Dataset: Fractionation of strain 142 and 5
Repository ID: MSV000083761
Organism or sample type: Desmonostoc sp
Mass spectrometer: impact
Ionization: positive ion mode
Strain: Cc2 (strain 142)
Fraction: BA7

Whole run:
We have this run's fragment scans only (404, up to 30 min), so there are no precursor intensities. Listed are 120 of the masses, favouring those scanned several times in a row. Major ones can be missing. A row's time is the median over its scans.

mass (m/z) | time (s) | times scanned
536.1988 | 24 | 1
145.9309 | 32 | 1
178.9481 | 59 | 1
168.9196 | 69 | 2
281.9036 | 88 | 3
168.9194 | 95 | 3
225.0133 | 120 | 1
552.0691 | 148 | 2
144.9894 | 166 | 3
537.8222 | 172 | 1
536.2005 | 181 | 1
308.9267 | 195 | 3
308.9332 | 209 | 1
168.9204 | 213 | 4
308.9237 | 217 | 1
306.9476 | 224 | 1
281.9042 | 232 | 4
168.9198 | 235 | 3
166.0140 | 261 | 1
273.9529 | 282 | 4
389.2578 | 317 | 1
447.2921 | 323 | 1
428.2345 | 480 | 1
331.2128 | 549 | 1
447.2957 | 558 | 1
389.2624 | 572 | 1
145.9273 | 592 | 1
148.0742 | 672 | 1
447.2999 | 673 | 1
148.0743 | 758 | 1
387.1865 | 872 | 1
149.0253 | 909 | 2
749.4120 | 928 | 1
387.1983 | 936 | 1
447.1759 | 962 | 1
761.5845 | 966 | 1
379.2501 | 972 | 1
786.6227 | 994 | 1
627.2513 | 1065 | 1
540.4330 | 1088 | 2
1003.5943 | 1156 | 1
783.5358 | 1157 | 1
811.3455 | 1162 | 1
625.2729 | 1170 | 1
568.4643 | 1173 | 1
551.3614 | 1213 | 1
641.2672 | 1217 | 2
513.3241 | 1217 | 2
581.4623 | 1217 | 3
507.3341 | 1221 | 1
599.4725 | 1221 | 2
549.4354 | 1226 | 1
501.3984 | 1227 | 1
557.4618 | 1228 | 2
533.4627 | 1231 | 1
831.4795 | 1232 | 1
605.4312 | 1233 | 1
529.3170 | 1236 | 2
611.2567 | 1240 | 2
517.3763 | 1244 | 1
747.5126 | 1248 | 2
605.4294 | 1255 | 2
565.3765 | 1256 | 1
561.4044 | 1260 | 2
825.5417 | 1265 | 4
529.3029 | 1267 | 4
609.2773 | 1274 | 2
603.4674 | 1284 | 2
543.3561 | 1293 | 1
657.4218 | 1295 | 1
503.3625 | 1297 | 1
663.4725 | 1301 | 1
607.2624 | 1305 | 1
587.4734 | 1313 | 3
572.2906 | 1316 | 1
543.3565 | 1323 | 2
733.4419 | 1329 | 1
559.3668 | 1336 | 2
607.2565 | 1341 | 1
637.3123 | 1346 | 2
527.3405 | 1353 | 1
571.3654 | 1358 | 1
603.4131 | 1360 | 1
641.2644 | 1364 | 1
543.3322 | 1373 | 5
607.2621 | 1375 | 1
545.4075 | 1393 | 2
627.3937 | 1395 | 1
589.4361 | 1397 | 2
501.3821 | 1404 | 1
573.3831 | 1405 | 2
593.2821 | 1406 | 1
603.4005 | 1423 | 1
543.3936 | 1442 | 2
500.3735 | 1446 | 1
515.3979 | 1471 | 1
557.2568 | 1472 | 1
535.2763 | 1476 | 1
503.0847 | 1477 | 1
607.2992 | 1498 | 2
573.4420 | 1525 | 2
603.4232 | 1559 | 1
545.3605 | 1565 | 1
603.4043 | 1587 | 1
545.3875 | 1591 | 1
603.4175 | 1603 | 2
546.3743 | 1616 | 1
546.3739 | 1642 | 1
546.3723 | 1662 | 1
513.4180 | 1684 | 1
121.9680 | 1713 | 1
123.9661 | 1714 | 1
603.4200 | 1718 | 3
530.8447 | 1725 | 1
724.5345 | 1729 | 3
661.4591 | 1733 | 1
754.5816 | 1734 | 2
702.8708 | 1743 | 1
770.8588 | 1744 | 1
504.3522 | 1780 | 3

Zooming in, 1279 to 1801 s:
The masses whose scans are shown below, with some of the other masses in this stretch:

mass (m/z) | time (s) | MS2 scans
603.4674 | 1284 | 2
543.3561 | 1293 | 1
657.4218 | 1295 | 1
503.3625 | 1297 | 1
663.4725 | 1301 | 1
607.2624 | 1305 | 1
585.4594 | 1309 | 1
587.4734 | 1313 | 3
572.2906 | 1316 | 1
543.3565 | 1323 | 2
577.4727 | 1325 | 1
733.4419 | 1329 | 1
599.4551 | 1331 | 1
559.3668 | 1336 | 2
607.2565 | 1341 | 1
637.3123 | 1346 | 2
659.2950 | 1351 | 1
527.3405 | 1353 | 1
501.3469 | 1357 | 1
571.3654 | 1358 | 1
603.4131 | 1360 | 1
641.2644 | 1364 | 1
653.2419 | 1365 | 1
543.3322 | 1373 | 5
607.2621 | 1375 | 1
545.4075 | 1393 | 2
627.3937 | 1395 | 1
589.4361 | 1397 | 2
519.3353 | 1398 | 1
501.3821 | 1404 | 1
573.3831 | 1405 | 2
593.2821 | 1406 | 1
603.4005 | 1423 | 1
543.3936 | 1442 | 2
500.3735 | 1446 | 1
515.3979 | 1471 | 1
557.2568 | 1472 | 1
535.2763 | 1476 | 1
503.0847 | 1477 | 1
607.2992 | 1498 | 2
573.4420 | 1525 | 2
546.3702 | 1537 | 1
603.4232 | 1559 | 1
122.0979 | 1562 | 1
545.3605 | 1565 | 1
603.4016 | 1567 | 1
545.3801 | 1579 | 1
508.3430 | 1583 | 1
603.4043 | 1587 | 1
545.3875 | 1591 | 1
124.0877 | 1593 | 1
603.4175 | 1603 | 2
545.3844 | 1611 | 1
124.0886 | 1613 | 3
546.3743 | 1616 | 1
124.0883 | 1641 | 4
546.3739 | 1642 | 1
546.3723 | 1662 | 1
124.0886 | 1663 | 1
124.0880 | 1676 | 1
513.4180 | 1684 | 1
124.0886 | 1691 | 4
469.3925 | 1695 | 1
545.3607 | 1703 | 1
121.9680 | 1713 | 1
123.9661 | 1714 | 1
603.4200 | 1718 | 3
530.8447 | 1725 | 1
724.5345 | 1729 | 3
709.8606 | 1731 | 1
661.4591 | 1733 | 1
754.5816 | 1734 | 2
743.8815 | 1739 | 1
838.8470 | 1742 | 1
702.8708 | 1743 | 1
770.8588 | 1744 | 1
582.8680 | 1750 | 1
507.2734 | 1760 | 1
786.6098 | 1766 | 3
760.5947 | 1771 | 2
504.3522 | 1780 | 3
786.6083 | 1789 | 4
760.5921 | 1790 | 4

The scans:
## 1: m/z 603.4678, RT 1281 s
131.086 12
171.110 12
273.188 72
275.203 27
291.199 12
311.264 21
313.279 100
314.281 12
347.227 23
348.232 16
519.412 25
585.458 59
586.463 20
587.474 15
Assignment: Mass differences fit H2O to 585.458. Formula candidates: C37H63O6+, score 0.84. If right, neutral C37H62O6, [M+H]+. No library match.

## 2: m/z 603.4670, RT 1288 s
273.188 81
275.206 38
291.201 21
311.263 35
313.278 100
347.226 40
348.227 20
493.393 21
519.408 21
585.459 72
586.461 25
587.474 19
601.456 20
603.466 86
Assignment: Mass differences fit H2O to 585.459. No formula scored well. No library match.

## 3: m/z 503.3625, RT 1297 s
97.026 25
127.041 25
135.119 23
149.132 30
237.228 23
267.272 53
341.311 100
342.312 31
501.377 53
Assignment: Mass differences fit C6H10O5 to 341.311. Fragments with one fitting formula: 135.119 C10H15+. No formula scored well. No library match.

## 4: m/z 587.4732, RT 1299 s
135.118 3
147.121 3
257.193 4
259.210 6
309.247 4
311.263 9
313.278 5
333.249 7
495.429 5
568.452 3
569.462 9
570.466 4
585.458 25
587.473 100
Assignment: Mass differences fit H2O to 569.462. Tentative composition C37H63O5+. Confidence 0.58.

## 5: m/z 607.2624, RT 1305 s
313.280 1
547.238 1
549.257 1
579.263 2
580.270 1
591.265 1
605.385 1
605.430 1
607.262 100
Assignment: Mass differences fit C2H4O2 to 547.238. Tentative composition C35H36ClN6O2+. Confidence 0.59.
Ranked candidates for C35H35ClN6O2 [M+H]+: COCCC(=O)N1CCC(c2cccc(C(Cc3ccccc3)c3ccc(-c4cc(Cl)ccc4-n4cnnn4)cn3)c2)CC1: 0.22; C=C(COC)N1CCC(c2cccc(C(Cc3ccccc3)c3ccc(-c4cc(Cl)ccc4-n4cnnn4)c[n+]3[O-])c2)CC1: 0.04; other: 0.74

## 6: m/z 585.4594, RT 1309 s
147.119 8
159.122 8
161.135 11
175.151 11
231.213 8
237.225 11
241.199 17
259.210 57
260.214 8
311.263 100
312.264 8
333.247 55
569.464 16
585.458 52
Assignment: Tentative composition C37H61O5+.

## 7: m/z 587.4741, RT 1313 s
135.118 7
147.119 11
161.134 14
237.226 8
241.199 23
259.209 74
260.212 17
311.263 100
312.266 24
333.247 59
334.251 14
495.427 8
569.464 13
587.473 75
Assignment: Mass differences fit H2O to 569.464. C37H63O5+; most likely C37H62O5 as [M+H]+. No structure assigned. Confidence 0.99. Class: Glycerolipids.

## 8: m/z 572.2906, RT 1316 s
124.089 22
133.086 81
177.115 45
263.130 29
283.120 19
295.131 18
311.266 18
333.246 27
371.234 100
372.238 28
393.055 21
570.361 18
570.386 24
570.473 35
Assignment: Formula candidates: C31H42NO9+, score 0.13. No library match.

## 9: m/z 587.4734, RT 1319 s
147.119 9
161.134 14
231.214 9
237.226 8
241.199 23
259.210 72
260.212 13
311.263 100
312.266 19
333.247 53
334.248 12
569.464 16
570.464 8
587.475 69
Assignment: Mass differences fit H2O to 569.464. C37H63O5+; most likely C37H62O5 as [M+H]+. No structure assigned. Confidence 0.99. Class: Glycerolipids.

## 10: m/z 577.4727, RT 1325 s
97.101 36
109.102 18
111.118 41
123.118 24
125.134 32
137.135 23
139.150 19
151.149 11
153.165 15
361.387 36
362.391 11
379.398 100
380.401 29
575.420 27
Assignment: [M+H]+ of C32H64O8; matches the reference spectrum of C(CCCCCCCCCCCCCCCCCCC(C)O)CCC(O)CCOC1OC(CO)C(O)C(O)C1O. Branching and double-bond position are not determined by this spectrum. Compound class: Fatty Acyls.

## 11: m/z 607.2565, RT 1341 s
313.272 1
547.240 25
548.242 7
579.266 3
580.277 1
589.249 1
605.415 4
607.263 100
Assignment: Mass differences fit CO to 579.266, C2H4O2 to 547.240. No formula scored well. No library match.

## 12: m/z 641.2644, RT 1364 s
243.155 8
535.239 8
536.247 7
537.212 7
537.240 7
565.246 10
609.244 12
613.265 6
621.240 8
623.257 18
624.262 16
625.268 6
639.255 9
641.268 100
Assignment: Mass differences fit H2O to 623.257. Formula candidates: C34H41O12+, score 0.84; C35H37N4O8+, score 0.08. If right, neutral C34H40O12, [M+H]+. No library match.

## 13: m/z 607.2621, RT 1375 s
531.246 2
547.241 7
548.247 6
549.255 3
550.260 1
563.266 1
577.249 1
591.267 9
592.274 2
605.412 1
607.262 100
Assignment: Mass differences fit CH2O to 577.249, C2H4O2 to 547.241. No formula scored well. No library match.

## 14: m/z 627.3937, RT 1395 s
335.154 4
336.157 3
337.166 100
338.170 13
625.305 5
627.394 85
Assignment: Formula candidates: C37H55O8+, score 0.10. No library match.

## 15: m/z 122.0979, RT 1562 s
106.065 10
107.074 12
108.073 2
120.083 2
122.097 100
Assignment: Tentatively N,N-Dimethylaniline, CN(C)c1ccccc1 or a related isomer (C8H11N, [M+H]+). Confidence 0.59. Class: Pyridines and derivatives.
Ranked candidates for C8H11N [M+H]+: N,N-Dimethylaniline, CN(C)c1ccccc1: 0.38; 2,4,6-Trimethylpyridine, Cc1cc(C)nc(C)c1: 0.05; other: 0.57

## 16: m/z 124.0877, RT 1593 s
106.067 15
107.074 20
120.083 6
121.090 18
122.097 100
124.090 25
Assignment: Tentative composition C6H10N3+. This spectrum alone may not be enough to confirm it. Much of the strong signal is not assigned to this ion.

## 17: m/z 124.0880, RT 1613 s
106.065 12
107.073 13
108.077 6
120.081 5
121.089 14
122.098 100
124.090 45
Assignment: Tentative composition C6H10N3+. This spectrum alone may not be enough to confirm it.

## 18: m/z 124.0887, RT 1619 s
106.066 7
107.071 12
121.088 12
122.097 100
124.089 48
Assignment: Tentative composition C6H10N3+.

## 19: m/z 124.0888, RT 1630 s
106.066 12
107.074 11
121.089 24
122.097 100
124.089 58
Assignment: Tentative composition C6H10N3+.

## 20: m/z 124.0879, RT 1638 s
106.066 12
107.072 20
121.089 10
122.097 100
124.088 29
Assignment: Tentative composition C6H10N3+. This spectrum alone may not be enough to confirm it. Much of the strong signal is not assigned to this ion.

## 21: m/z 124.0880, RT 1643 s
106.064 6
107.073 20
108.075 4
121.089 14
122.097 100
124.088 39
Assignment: Tentative composition C6H10N3+. This spectrum alone may not be enough to confirm it.

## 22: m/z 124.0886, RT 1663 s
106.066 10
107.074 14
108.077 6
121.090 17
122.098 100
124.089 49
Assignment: Tentative composition C6H10N3+.

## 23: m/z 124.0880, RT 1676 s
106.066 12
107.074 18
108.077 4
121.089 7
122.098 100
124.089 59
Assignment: Tentative composition C6H10N3+. This spectrum alone may not be enough to confirm it.

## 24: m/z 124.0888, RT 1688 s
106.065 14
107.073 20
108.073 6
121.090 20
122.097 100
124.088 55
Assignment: Tentative composition C6H10N3+.

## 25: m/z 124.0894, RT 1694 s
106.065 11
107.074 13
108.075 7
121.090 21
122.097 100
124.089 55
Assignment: Tentative composition C6H10N3+.

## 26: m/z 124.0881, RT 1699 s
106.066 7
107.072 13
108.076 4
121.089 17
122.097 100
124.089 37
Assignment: Tentative composition C6H10N3+. This spectrum alone may not be enough to confirm it.

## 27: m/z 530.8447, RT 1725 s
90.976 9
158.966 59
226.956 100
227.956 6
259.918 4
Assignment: Reads as inorganic or metal-containing ion. Confidence 0.80.

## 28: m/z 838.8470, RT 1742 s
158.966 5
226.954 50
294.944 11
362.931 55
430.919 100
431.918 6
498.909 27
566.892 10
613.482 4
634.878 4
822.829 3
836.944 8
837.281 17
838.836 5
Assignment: Probably not a sample metabolite as such: salt cluster ion, C12H8O20F6Na11+. Confidence 0.92.

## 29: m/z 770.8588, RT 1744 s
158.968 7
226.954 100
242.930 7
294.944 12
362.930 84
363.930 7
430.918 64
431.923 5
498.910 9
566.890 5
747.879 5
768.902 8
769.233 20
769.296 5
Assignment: Probably not a sample metabolite as such: salt cluster ion, C11H7O18F6Na10+. Confidence 0.90.

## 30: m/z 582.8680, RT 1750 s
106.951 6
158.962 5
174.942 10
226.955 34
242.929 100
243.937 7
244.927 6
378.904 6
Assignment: Reads as inorganic or metal-containing ion. Confidence 0.80.

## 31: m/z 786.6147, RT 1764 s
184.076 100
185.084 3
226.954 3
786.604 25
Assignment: Composition C44H85NO8P+; not identified further. Confidence 0.96. Class: Glycerophospholipids. A better scan would help confirm this.

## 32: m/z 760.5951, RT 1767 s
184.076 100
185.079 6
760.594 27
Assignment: C42H83NO8P+; most likely C42H82NO8P as [M+H]+. No structure assigned. A better scan would help confirm this. Confidence 0.73.

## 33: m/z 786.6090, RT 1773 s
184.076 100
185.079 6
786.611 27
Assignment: Composition C44H85NO8P+; not identified further. Confidence 0.96. Class: Glycerophospholipids.

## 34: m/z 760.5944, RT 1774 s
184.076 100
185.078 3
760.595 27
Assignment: C42H83NO8P+; most likely C42H82NO8P as [M+H]+. No structure assigned. A better scan would help confirm this. Confidence 0.70.

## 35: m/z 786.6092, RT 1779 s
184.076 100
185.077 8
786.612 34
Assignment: Tentative composition C44H85NO8P+. Confidence 0.81. Class: Glycerophospholipids.

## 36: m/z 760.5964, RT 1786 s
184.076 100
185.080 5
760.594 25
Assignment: C42H83NO8P+; most likely C42H82NO8P as [M+H]+. No structure assigned. Confidence 0.98. Class: Glycerophospholipids.

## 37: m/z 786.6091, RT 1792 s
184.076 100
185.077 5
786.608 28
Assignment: Tentative composition C44H85NO8P+. Confidence 0.81. Class: Glycerophospholipids.

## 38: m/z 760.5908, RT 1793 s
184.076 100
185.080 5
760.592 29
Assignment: C42H83NO8P+; most likely C42H82NO8P as [M+H]+. No structure assigned. Confidence 0.77. Class: Glycerophospholipids. A better scan would help confirm this.

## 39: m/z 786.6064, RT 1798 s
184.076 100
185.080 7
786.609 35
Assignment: Tentative composition C44H85NO8P+. A better scan would help confirm this. Confidence 0.76.

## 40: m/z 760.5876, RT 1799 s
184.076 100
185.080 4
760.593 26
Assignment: C42H83NO8P+; most likely C42H82NO8P as [M+H]+. No structure assigned. Confidence 0.89. Class: Glycerophospholipids. A better scan would help confirm this.

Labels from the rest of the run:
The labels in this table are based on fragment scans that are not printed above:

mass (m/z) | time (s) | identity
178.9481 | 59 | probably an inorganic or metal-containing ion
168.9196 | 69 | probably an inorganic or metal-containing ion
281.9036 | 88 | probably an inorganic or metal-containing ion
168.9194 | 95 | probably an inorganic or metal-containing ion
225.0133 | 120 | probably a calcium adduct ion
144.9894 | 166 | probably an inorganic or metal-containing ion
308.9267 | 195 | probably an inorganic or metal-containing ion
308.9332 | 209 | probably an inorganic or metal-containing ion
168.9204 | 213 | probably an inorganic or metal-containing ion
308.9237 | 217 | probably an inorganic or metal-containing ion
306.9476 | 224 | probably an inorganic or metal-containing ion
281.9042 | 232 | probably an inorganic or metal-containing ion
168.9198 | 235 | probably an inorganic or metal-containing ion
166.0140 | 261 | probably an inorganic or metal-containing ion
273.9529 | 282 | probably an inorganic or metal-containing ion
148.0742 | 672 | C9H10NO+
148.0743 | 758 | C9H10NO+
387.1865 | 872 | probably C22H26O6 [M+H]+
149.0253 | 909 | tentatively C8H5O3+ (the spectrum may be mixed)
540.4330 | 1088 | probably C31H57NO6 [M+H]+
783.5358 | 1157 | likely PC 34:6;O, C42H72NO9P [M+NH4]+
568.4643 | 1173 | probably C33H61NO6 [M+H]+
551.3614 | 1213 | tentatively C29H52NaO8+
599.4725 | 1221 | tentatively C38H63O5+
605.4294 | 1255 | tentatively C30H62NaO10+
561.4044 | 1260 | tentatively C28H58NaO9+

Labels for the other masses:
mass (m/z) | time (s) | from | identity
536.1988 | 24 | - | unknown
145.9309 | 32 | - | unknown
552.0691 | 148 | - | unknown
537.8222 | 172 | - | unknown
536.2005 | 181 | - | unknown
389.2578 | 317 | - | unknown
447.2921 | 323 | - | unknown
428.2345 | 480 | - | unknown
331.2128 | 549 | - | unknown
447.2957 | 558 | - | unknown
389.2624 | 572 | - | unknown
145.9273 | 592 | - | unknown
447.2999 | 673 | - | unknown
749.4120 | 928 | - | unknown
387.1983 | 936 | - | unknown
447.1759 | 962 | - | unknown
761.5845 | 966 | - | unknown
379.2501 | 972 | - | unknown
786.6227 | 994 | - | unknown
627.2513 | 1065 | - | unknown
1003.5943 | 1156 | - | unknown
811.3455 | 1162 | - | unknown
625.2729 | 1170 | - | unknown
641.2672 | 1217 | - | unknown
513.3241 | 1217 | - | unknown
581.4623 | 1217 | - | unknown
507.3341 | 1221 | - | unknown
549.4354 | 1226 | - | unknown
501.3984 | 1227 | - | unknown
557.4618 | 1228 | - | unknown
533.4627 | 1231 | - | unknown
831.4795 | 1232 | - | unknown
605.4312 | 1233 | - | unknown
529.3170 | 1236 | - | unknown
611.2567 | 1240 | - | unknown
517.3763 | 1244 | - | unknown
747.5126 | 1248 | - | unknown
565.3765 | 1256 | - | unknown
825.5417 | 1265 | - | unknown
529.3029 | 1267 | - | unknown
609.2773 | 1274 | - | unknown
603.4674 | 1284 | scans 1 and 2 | unknown
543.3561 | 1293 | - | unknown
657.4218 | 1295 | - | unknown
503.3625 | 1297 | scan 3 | unknown
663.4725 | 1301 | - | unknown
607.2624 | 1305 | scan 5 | tentatively C35H36ClN6O2+
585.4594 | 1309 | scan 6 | tentatively C37H61O5+
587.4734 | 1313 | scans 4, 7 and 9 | probably C37H62O5 [M+H]+
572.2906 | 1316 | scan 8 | unknown
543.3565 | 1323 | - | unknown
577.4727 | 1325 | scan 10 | putatively CC(O)CCCCCCCCCCCCCCCCCCCCCC(O)CCOC1OC(CO)C(O)C(O)C1O or an isomer, C32H64O8 [M+H]+
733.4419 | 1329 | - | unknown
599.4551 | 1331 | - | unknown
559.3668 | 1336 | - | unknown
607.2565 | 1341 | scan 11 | unknown
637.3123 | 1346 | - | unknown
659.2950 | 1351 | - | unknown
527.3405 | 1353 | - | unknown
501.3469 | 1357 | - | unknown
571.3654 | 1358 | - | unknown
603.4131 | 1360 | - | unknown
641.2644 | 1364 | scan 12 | unknown
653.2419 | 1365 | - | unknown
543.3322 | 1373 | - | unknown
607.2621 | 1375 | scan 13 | unknown
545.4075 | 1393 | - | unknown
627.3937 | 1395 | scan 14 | unknown
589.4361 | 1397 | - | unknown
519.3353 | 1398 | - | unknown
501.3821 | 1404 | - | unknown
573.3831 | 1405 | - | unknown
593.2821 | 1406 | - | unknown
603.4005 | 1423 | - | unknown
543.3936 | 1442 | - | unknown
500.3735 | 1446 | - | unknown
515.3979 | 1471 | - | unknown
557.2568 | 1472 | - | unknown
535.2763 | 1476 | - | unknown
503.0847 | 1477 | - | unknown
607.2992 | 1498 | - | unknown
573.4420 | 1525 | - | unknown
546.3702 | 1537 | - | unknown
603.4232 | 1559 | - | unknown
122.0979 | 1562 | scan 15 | tentatively N,N-Dimethylaniline or an isomer, C8H11N [M+H]+, usually a lab contaminant
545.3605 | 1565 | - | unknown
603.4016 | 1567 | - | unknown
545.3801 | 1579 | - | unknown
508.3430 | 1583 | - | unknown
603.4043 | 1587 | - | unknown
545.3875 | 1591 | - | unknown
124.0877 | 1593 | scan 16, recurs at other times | tentatively C6H10N3+ (the spectrum may be mixed) (perhaps background, or a peak's tail)
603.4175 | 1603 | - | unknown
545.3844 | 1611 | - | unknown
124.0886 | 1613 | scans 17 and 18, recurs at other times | tentatively C6H10N3+ (perhaps background, or a peak's tail)
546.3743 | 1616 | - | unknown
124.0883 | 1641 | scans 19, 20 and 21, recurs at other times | tentatively C6H10N3+ (perhaps background, or a peak's tail)
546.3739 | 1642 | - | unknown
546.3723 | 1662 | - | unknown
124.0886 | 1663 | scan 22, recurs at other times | tentatively C6H10N3+ (perhaps background, or a peak's tail)
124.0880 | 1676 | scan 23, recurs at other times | tentatively C6H10N3+ (perhaps background, or a peak's tail)
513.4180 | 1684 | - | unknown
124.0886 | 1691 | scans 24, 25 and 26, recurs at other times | tentatively C6H10N3+ (perhaps background, or a peak's tail)
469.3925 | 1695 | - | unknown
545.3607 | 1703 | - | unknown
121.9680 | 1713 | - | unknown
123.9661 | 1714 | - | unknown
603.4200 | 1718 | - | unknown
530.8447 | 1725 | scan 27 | probably an inorganic or metal-containing ion
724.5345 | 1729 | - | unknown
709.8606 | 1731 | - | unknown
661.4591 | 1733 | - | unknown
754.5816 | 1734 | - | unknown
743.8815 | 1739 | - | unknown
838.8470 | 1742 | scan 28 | probably a salt cluster ion
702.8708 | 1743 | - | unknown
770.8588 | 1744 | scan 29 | probably a salt cluster ion
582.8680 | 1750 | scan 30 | probably an inorganic or metal-containing ion
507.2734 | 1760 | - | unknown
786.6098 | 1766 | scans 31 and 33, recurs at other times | probably C44H85NO8P+ (perhaps background, or a peak's tail)
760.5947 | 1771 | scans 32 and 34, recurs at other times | probably C42H82NO8P [M+H]+ (perhaps background, or a peak's tail)
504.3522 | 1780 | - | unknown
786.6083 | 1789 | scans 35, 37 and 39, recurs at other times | tentatively C44H85NO8P+ (perhaps background, or a peak's tail)
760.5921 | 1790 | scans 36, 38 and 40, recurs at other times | probably C42H82NO8P [M+H]+ (perhaps background, or a peak's tail)